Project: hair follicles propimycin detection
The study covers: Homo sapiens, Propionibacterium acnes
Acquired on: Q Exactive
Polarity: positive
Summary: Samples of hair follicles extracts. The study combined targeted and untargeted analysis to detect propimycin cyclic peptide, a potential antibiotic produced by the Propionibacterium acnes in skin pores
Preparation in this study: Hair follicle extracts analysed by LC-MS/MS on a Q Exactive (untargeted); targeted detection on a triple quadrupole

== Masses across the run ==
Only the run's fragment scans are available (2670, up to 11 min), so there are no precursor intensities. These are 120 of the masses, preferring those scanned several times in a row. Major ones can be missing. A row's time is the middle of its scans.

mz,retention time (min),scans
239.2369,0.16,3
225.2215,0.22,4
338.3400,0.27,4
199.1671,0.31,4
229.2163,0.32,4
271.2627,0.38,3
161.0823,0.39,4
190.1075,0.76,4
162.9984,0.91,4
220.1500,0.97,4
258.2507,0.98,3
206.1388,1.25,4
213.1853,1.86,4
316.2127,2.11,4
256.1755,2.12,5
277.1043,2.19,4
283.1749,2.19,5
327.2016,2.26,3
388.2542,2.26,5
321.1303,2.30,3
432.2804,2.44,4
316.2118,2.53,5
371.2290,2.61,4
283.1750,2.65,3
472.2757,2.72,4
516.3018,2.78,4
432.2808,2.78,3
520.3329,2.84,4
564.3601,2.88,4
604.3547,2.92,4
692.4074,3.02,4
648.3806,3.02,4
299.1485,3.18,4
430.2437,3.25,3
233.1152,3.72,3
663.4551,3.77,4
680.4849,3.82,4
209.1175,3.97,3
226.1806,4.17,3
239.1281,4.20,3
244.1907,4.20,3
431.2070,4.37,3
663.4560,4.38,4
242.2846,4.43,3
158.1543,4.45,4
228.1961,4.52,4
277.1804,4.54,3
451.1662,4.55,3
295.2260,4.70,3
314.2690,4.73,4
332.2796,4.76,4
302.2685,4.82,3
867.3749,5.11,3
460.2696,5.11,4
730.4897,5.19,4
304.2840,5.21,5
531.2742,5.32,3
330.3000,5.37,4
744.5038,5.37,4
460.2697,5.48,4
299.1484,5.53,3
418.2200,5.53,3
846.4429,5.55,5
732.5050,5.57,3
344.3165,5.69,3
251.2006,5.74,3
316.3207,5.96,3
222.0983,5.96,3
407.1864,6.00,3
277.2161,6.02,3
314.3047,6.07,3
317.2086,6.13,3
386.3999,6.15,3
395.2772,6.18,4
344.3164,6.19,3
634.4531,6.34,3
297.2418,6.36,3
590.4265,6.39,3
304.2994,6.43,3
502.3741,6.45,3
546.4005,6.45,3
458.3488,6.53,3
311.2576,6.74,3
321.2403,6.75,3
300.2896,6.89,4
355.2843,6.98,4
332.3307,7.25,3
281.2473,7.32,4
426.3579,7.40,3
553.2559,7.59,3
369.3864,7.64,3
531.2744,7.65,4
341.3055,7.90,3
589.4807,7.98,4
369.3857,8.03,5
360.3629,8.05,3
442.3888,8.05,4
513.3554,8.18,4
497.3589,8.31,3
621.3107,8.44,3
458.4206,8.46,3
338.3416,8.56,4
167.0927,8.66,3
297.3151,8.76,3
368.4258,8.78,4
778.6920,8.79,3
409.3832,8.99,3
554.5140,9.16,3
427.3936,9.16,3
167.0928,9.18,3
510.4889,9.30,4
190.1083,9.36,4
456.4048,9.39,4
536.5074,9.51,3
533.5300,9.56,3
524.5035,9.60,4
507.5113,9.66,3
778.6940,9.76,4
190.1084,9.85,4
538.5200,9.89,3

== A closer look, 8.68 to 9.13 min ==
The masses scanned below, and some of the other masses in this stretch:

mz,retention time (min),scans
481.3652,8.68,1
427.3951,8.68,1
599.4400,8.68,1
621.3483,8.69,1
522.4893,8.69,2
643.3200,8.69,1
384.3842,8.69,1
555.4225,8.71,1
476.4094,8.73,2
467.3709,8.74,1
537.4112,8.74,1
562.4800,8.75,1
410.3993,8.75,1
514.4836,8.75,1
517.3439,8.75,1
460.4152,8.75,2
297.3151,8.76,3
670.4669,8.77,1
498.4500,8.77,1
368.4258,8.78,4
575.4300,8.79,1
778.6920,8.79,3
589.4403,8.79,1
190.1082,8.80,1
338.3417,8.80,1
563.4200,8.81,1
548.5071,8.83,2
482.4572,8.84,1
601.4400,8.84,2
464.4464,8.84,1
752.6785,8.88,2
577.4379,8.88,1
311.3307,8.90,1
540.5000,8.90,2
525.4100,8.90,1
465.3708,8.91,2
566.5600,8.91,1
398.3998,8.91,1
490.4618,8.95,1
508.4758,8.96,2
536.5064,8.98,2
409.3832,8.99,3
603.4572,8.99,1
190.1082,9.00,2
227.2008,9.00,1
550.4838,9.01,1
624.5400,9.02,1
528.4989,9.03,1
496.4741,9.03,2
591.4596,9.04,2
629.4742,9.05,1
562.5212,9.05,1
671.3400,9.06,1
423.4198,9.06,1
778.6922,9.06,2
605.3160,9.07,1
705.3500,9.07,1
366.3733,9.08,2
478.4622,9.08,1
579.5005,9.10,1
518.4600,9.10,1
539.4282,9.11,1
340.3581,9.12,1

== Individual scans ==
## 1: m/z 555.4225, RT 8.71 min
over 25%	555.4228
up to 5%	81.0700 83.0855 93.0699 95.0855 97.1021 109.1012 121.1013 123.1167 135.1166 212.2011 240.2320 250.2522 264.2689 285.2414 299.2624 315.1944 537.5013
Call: Ion C30H60NaO7+, likely [M+Na]+ of C30H60O7; structure open.
Annotated peaks:
- 555.4228: C30H60NaO7+ precursor
- 285.2414: C17H33O3+
- 109.1012: C8H13+
- 97.1021: C7H13+
- 95.0855: C7H11+
- 93.0699: C7H9+
- 83.0855: C6H11+
- 81.0700: C6H9+

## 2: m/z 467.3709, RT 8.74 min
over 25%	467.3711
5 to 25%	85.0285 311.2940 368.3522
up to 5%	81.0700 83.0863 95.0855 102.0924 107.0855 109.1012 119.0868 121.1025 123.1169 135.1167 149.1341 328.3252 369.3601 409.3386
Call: By mass alone: 109.1012 C8H13+, 107.0855 C8H11+, 95.0855 C7H11+, 85.0285 C4H5O2+, 83.0863 C6H11+, 81.0700 C6H9+.

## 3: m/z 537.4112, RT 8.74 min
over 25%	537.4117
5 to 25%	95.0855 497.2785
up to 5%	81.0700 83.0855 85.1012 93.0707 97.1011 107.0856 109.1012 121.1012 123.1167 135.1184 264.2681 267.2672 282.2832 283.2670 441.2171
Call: Best ion formula, uncertain: C30H58NaO6+. Another ion of the same compound would help confirm this.
Annotated peaks:
- 537.4117: C30H58NaO6+ precursor
- 267.2672: C18H35O+
- 109.1012: C8H13+
- 107.0856: C8H11+
- 97.1011: C7H13+
- 95.0855: C7H11+
- 93.0707: C7H9+
- 85.1012: C6H13+
- 83.0855: C6H11+
- 81.0700: C6H9+

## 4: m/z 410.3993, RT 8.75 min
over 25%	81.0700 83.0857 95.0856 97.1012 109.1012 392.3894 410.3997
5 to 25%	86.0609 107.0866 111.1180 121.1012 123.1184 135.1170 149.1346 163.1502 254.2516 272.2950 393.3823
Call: Best ion formula, uncertain: C26H52NO2+.
Annotated peaks:
- 410.3997: C26H52NO2+ precursor
- 392.3894: C26H50NO+ (H2O lost)
- 272.2950: C17H38NO+
- 109.1012: C8H13+
- 97.1012: C7H13+
- 95.0856: C7H11+
- 86.0609: C4H8NO+
- 83.0857: C6H11+
- 81.0700: C6H9+

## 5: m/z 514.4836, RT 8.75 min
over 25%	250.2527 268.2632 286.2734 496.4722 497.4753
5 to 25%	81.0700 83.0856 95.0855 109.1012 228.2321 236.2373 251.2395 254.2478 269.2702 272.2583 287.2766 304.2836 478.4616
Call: Ion C31H64NO4+, likely [M+H]+ of C31H63NO4; structure open. Class: Sphingolipids.
Annotated peaks:
- 496.4722: C31H62NO3+ (H2O lost)
- 478.4616: C31H60NO2+ (2 H2O lost)
- 304.2836: C17H38NO3+
- 286.2734: C17H36NO2+
- 272.2583: C16H34NO2+
- 268.2632: C17H34NO+
- 254.2478: C16H32NO+
- 250.2527: C17H32N+
- 236.2373: C16H30N+
- 228.2321: C14H30NO+
- 109.1012: C8H13+
- 95.0855: C7H11+
- 83.0856: C6H11+
- 81.0700: C6H9+

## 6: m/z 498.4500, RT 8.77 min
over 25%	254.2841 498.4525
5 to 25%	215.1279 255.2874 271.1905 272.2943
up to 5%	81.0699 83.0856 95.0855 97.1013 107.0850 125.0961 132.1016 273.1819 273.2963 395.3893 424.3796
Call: Composition C30H60NO4+; not identified further. Class: Fatty Acyls.
Annotated peaks:
- 498.4525: C30H60NO4+ precursor
- 272.2943: C17H38NO+
- 271.1905: C15H27O4+
- 254.2841: C17H36N+
- 215.1279: C11H19O4+
- 125.0961: C8H13O+
- 97.1013: C7H13+

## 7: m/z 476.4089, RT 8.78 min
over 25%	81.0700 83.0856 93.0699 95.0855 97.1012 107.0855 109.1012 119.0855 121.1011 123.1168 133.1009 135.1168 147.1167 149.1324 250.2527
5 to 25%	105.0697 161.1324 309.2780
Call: Composition C30H54NO3+; not identified further.
Annotated peaks:
- 309.2780: C20H37O2+
- 250.2527: C17H32N+
- 161.1324: C12H17+
- 149.1324: C11H17+
- 147.1167: C11H15+
- 133.1009: C10H13+
- 119.0855: C9H11+
- 109.1012: C8H13+
- 107.0855: C8H11+
- 105.0697: C8H9+
- 97.1012: C7H13+
- 95.0855: C7H11+
- 93.0699: C7H9+
- 83.0856: C6H11+
- 81.0700: C6H9+

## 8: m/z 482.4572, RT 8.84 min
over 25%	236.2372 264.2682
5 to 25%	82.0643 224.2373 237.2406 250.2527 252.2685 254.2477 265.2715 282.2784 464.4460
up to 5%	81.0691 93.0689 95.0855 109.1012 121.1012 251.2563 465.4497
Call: Lipid: Cer 30:1;O2 (C30H59NO3, [M+H]+).
Annotated peaks:
- 464.4460: C30H58NO2+ (H2O lost)
- 282.2784: C18H36NO+
- 264.2682: C18H34N+
- 254.2477: C16H32NO+
- 252.2685: C17H34N+
- 250.2527: C17H32N+
- 236.2372: C16H30N+
- 224.2373: C15H30N+
- 95.0855: C7H11+
- 82.0643: C5H8N+
- 81.0691: C6H9+

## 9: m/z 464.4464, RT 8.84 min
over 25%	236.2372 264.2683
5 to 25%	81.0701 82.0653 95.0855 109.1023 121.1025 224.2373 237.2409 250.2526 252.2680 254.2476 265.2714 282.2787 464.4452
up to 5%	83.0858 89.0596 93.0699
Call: Appears at about the same time as scan 8, and the two masses fit one molecule, C30H59NO3, as [M+H]+ there and [M+H-H2O]+ here. Cer 30:1;O2, C30H59NO3, [M+H-H2O]+; ceramide by its class-specific fragments. Sum composition; the individual chains are not resolved.
Annotated peaks:
- 464.4452: C30H58NO2+ precursor
- 282.2787: C18H36NO+
- 264.2683: C18H34N+
- 254.2476: C16H32NO+
- 252.2680: C17H34N+
- 250.2526: C17H32N+
- 236.2372: C16H30N+
- 224.2373: C15H30N+
- 95.0855: C7H11+
- 93.0699: C7H9+
- 83.0858: C6H11+
- 82.0653: C5H8N+
- 81.0701: C6H9+

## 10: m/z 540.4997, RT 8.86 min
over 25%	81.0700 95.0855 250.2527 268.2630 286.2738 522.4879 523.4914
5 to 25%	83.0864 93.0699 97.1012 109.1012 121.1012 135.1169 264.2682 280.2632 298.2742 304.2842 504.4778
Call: Composition C33H66NO4+; not identified further.
Annotated peaks:
- 522.4879: C33H64NO3+ (H2O lost)
- 504.4778: C33H62NO2+ (2 H2O lost)
- 304.2842: C17H38NO3+
- 298.2742: C18H36NO2+
- 286.2738: C17H36NO2+
- 280.2632: C18H34NO+
- 268.2630: C17H34NO+
- 264.2682: C18H34N+
- 250.2527: C17H32N+
- 109.1012: C8H13+
- 97.1012: C7H13+
- 95.0855: C7H11+
- 93.0699: C7H9+
- 83.0864: C6H11+
- 81.0700: C6H9+

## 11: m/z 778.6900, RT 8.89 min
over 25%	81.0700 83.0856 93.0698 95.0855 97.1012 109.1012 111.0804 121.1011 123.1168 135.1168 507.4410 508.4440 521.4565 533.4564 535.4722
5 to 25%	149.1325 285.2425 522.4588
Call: [M+NH4]+ of TG 45:2, C48H88O6 (rule-based lipid annotation).
Annotated peaks:
- 535.4722: C34H63O4+
- 533.4564: C34H61O4+
- 521.4565: C33H61O4+
- 507.4410: C32H59O4+
- 285.2425: C17H33O3+
- 149.1325: C11H17+
- 111.0804: C7H11O+
- 109.1012: C8H13+
- 97.1012: C7H13+
- 95.0855: C7H11+
- 93.0698: C7H9+
- 83.0856: C6H11+
- 81.0700: C6H9+

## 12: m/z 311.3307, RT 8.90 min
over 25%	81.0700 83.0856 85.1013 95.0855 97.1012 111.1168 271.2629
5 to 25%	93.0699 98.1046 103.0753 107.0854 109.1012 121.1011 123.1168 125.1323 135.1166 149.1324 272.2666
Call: Best ion formula, uncertain: C21H43O+. A better scan would help confirm this.
Annotated peaks:
- 125.1323: C9H17+
- 111.1168: C8H15+
- 109.1012: C8H13+
- 97.1012: C7H13+
- 95.0855: C7H11+
- 85.1013: C6H13+
- 83.0856: C6H11+
- 81.0700: C6H9+

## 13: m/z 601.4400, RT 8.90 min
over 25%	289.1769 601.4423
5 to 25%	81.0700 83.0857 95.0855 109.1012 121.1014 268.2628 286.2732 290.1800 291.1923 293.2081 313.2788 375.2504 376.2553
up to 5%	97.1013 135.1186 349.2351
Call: Ion C35H62NaO6+, likely [M+Na]+ of C35H62O6; structure open. A better scan would help confirm this.
Annotated peaks:
- 601.4423: C35H62NaO6+ precursor
- 375.2504: C21H36NaO4+
- 349.2351: C19H34NaO4+
- 293.2081: C16H30NaO3+
- 291.1923: C16H28NaO3+
- 289.1769: C16H26NaO3+
- 109.1012: C8H13+
- 97.1013: C7H13+
- 95.0855: C7H11+
- 83.0857: C6H11+
- 81.0700: C6H9+

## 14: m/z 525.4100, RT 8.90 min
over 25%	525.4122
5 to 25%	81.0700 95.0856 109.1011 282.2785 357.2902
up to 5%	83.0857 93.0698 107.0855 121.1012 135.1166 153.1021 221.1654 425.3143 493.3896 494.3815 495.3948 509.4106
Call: By mass alone: 109.1011 C8H13+, 107.0855 C8H11+, 95.0856 C7H11+, 93.0698 C7H9+, 83.0857 C6H11+, 81.0700 C6H9+.

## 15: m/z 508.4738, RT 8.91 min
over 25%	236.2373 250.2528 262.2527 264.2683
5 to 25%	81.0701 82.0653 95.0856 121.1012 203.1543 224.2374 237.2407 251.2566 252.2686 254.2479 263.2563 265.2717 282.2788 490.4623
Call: Lipid: Cer 32:2;O2 (C32H61NO3, [M+H]+).
Annotated peaks:
- 490.4623: C32H60NO2+ (H2O lost)
- 282.2788: C18H36NO+
- 264.2683: C18H34N+
- 262.2527: C18H32N+
- 254.2479: C16H32NO+
- 252.2686: C17H34N+
- 250.2528: C17H32N+
- 236.2373: C16H30N+
- 224.2374: C15H30N+
- 95.0856: C7H11+
- 82.0653: C5H8N+
- 81.0701: C6H9+

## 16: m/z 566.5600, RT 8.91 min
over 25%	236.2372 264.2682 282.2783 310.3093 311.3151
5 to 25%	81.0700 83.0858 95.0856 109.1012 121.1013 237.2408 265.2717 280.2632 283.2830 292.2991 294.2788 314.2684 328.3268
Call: By mass alone: 109.1012 C8H13+, 95.0856 C7H11+, 83.0858 C6H11+, 81.0700 C6H9+.

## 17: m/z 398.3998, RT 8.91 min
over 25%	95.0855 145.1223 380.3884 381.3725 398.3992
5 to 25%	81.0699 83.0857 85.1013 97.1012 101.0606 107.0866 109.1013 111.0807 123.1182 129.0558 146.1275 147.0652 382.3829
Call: Tentatively Tricosanoyl Ethanolamide, CCCCCCCCCCCCCCCCCCCCCCC(=O)NCCO or a related isomer (C25H51NO2, [M+H]+).
Annotated peaks:
- 398.3992: C25H52NO2+ precursor
- 381.3725: C25H49O2+ (NH3 lost)
- 380.3884: C25H50NO+ (H2O lost)
- 145.1223: C8H17O2+
- 111.0807: C7H11O+
- 109.1013: C8H13+
- 101.0606: C5H9O2+
- 97.1012: C7H13+
- 95.0855: C7H11+
- 85.1013: C6H13+
- 83.0857: C6H11+
- 81.0699: C6H9+

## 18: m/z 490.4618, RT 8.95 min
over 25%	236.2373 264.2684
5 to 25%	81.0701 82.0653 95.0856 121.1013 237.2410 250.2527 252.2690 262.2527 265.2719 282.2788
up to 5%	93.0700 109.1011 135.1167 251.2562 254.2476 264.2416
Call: Comes out with scan 15, and together they fit one molecule, C32H61NO3, as [M+H]+ there and [M+H-H2O]+ here. Fragments are those of a ceramide. Mass fits Cer 32:2;O2, C32H61NO3, as [M+H-H2O]+.
Annotated peaks:
- 282.2788: C18H36NO+
- 264.2684: C18H34N+
- 262.2527: C18H32N+
- 254.2476: C16H32NO+
- 252.2690: C17H34N+
- 250.2527: C17H32N+
- 236.2373: C16H30N+
- 109.1011: C8H13+
- 95.0856: C7H11+
- 93.0700: C7H9+
- 82.0653: C5H8N+
- 81.0701: C6H9+

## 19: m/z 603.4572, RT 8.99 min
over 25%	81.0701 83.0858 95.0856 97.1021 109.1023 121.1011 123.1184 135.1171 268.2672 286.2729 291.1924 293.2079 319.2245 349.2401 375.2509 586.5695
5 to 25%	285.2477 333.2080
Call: Best ion formula, uncertain: C35H64NaO6+.
Annotated peaks:
- 375.2509: C21H36NaO4+
- 319.2245: C18H32NaO3+
- 293.2079: C16H30NaO3+
- 291.1924: C16H28NaO3+
- 97.1021: C7H13+
- 95.0856: C7H11+
- 83.0858: C6H11+
- 81.0701: C6H9+

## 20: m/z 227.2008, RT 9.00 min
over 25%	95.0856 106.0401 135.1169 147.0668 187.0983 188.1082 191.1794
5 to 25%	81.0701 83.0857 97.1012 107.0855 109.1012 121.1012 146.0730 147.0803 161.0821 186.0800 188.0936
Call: Composition C14H27O2+; not identified further. Some main peaks are unassigned, so the spectrum may be mixed.

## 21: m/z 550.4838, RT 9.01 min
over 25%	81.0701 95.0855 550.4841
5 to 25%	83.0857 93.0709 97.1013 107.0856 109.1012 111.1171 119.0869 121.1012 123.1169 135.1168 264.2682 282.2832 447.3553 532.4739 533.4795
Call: A weak lead: Cer 32:0;O3, C32H65NO4, [M+Na]+. Another ion of the same compound would help confirm this.
Annotated peaks:
- 550.4841: C32H65NNaO4+ precursor
- 264.2682: C18H34N+
- 111.1171: C8H15+
- 109.1012: C8H13+
- 107.0856: C8H11+
- 97.1013: C7H13+
- 95.0855: C7H11+
- 83.0857: C6H11+
- 81.0701: C6H9+

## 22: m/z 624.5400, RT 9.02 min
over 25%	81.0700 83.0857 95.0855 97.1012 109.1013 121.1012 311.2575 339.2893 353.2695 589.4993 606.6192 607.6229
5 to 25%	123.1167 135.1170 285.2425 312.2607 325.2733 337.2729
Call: By mass alone: 109.1013 C8H13+, 97.1012 C7H13+, 95.0855 C7H11+, 83.0857 C6H11+, 81.0700 C6H9+.

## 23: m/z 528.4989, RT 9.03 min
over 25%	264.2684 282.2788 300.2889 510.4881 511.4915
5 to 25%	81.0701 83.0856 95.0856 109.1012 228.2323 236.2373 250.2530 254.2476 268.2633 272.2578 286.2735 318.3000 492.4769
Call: Elutes with scan 21, and together they fit one molecule, C32H65NO4, as [M+Na]+ there and [M+H]+ here. A weak lead: Cer 32:0;O3, C32H65NO4, [M+H]+.
Annotated peaks:
- 510.4881: C32H64NO3+ (H2O lost)
- 492.4769: C32H62NO2+ (2 H2O lost)
- 318.3000: C18H40NO3+
- 300.2889: C18H38NO2+
- 286.2735: C17H36NO2+
- 282.2788: C18H36NO+
- 272.2578: C16H34NO2+
- 268.2633: C17H34NO+
- 264.2684: C18H34N+
- 254.2476: C16H32NO+
- 250.2530: C17H32N+
- 236.2373: C16H30N+
- 228.2323: C14H30NO+
- 109.1012: C8H13+
- 95.0856: C7H11+
- 83.0856: C6H11+
- 81.0701: C6H9+

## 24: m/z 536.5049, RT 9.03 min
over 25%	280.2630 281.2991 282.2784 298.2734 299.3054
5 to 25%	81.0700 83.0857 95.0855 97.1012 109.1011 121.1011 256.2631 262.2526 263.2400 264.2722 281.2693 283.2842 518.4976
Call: Ion C34H66NO3+, likely [M+H]+ of C34H65NO3; structure open.
Annotated peaks:
- 298.2734: C18H36NO2+
- 282.2784: C18H36NO+
- 280.2630: C18H34NO+
- 262.2526: C18H32N+
- 256.2631: C16H34NO+
- 109.1011: C8H13+
- 97.1012: C7H13+
- 95.0855: C7H11+
- 83.0857: C6H11+
- 81.0700: C6H9+
Possible structures for C34H65NO3 [M+H]+ (probability):
- CCCCCCCCCCCCCC=CC(O)C(C=O)NC(=O)CCCCCCCCCCCCCCC: 13%
- not listed: 87%

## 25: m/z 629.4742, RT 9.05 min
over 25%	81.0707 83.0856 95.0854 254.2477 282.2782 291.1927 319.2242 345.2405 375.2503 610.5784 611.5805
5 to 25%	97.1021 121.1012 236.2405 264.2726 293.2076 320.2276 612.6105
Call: Best ion formula, uncertain: C37H66NaO6+.
Annotated peaks:
- 375.2503: C21H36NaO4+
- 319.2242: C18H32NaO3+
- 293.2076: C16H30NaO3+
- 291.1927: C16H28NaO3+
- 97.1021: C7H13+
- 95.0854: C7H11+
- 83.0856: C6H11+
- 81.0707: C6H9+
Possible structures for C37H66O6 [M+Na]+ (probability):
- Reticulatacin-10-one, CCCCCCCCCCCCC(O)C1CCC(C(O)CCCCCCC(=O)CCCCCCCC2=CC(C)OC2=O)O1: 7%
- Asiminenin A, CCCCCCCCCCC=CCCC(O)C1CCC(C(O)CCCCCCCCCCC(O)CC2=CC(C)OC2=O)O1: 4%
- not listed: 89%

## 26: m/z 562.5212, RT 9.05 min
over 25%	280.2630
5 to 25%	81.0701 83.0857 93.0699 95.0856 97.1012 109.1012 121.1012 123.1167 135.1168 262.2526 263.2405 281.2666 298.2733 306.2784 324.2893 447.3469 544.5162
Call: Best ion formula, uncertain: C36H68NO3+.
Annotated peaks:
- 324.2893: C20H38NO2+
- 306.2784: C20H36NO+
- 298.2733: C18H36NO2+
- 280.2630: C18H34NO+
- 262.2526: C18H32N+
- 109.1012: C8H13+
- 97.1012: C7H13+
- 95.0856: C7H11+
- 93.0699: C7H9+
- 83.0857: C6H11+
- 81.0701: C6H9+

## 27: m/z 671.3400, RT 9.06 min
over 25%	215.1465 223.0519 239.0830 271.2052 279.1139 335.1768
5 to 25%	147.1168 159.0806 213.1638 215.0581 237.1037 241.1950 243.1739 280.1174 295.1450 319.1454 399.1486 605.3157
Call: By mass alone: 147.1168 C11H15+.

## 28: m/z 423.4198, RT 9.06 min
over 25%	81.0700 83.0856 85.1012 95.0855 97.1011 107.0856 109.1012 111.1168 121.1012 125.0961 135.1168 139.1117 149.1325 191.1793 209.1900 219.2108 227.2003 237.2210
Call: Ion C28H55O2+, likely [M+H]+ of C28H54O2; structure open. Class: Fatty Acyls.
Annotated peaks:
- 237.2210: C16H29O+
- 227.2003: C14H27O2+
- 219.2108: C16H27+
- 209.1900: C14H25O+
- 191.1793: C14H23+
- 149.1325: C11H17+
- 139.1117: C9H15O+
- 125.0961: C8H13O+
- 111.1168: C8H15+
- 109.1012: C8H13+
- 107.0856: C8H11+
- 97.1011: C7H13+
- 95.0855: C7H11+
- 85.1012: C6H13+
- 83.0856: C6H11+
- 81.0700: C6H9+

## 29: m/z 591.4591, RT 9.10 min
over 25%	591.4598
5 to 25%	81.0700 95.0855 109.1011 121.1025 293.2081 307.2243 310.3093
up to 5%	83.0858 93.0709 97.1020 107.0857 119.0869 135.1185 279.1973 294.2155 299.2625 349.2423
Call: Best ion formula, uncertain: C34H64NaO6+.
Annotated peaks:
- 591.4598: C34H64NaO6+ precursor
- 307.2243: C17H32NaO3+
- 293.2081: C16H30NaO3+
- 109.1011: C8H13+
- 107.0857: C8H11+
- 97.1020: C7H13+
- 95.0855: C7H11+
- 93.0709: C7H9+
- 83.0858: C6H11+
- 81.0700: C6H9+

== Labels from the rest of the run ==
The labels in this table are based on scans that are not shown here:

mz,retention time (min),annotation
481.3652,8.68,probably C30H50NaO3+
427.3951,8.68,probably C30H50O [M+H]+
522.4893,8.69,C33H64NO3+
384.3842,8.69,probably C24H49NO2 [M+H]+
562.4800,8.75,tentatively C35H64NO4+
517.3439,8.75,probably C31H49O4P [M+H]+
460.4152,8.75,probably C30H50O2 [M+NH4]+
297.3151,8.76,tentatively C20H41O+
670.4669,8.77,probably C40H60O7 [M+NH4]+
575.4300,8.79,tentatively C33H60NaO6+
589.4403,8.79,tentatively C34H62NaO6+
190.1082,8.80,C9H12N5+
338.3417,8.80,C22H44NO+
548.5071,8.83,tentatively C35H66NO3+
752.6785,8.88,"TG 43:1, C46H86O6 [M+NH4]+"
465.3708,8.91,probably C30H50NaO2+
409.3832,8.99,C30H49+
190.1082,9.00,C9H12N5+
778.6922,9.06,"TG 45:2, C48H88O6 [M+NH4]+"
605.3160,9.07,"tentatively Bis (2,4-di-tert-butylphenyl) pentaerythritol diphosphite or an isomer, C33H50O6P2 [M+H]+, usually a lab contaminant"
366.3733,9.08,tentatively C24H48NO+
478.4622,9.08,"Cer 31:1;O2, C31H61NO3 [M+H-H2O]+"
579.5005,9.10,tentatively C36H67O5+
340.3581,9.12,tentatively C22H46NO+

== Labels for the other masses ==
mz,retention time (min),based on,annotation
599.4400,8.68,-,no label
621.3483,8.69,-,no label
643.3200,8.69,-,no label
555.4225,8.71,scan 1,probably C30H60O7 [M+Na]+
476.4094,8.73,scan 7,C30H54NO3+
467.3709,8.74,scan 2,no label
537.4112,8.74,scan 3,tentatively C30H58NaO6+
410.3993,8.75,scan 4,tentatively C26H52NO2+
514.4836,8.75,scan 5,probably C31H63NO4 [M+H]+
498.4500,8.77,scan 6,C30H60NO4+
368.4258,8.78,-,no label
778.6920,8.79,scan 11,"TG 45:2, C48H88O6 [M+NH4]+"
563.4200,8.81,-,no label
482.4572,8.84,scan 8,"Cer 30:1;O2, C30H59NO3 [M+H]+"
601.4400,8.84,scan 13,probably C35H62O6 [M+Na]+
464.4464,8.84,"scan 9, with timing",probably [M+H-H2O]+ of the molecule that gives 482.4572 (Cer 30:1;O2)
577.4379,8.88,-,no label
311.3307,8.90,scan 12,tentatively C21H43O+
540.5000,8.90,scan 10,C33H66NO4+
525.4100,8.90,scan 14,no label
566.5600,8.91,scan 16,no label
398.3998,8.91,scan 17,"tentatively Tricosanoyl Ethanolamide or an isomer, C25H51NO2 [M+H]+"
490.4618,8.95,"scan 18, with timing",probably [M+H-H2O]+ of the molecule that gives 508.4758 (Cer 32:2;O2)
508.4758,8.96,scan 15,"Cer 32:2;O2, C32H61NO3 [M+H]+"
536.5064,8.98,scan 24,probably C34H65NO3 [M+H]+
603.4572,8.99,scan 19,tentatively C35H64NaO6+
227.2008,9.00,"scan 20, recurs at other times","probably C14H27O2+ (the spectrum may be mixed) (perhaps background, or a peak's tail)"
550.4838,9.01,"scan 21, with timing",probably [M+Na]+ of the molecule that gives 528.4989 (tentatively Cer 32:0;O3)
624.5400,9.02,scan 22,no label
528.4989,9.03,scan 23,"tentatively Cer 32:0;O3, C32H65NO4 [M+H]+"
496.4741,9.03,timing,probably [M+H]+ of the molecule that gives 478.4622 (Cer 31:1;O2)
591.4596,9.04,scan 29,tentatively C34H64NaO6+
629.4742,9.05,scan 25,tentatively C37H66NaO6+
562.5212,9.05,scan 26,tentatively C36H68NO3+
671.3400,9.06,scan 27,no label
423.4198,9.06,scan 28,probably C28H54O2 [M+H]+
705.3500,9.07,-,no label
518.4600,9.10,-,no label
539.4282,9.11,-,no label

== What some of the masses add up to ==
- At 8.84 min, 2 masses probably come from one molecule, Cer 30:1;O2 (C30H59NO3): 482.4572 [M+H]+ and 464.4464 [M+H-H2O]+.
- At 8.96 min, 2 masses probably come from one molecule, Cer 32:2;O2 (C32H61NO3): 508.4758 [M+H]+ and 490.4618 [M+H-H2O]+.
- At 9.03 min, 2 masses probably come from one molecule, tentatively Cer 32:0;O3 (C32H65NO4): 528.4989 [M+H]+ and 550.4838 [M+Na]+.
- At 9.08 min, 2 masses probably come from one molecule, Cer 31:1;O2 (C31H61NO3): 478.4622 [M+H-H2O]+ and 496.4741 [M+H]+.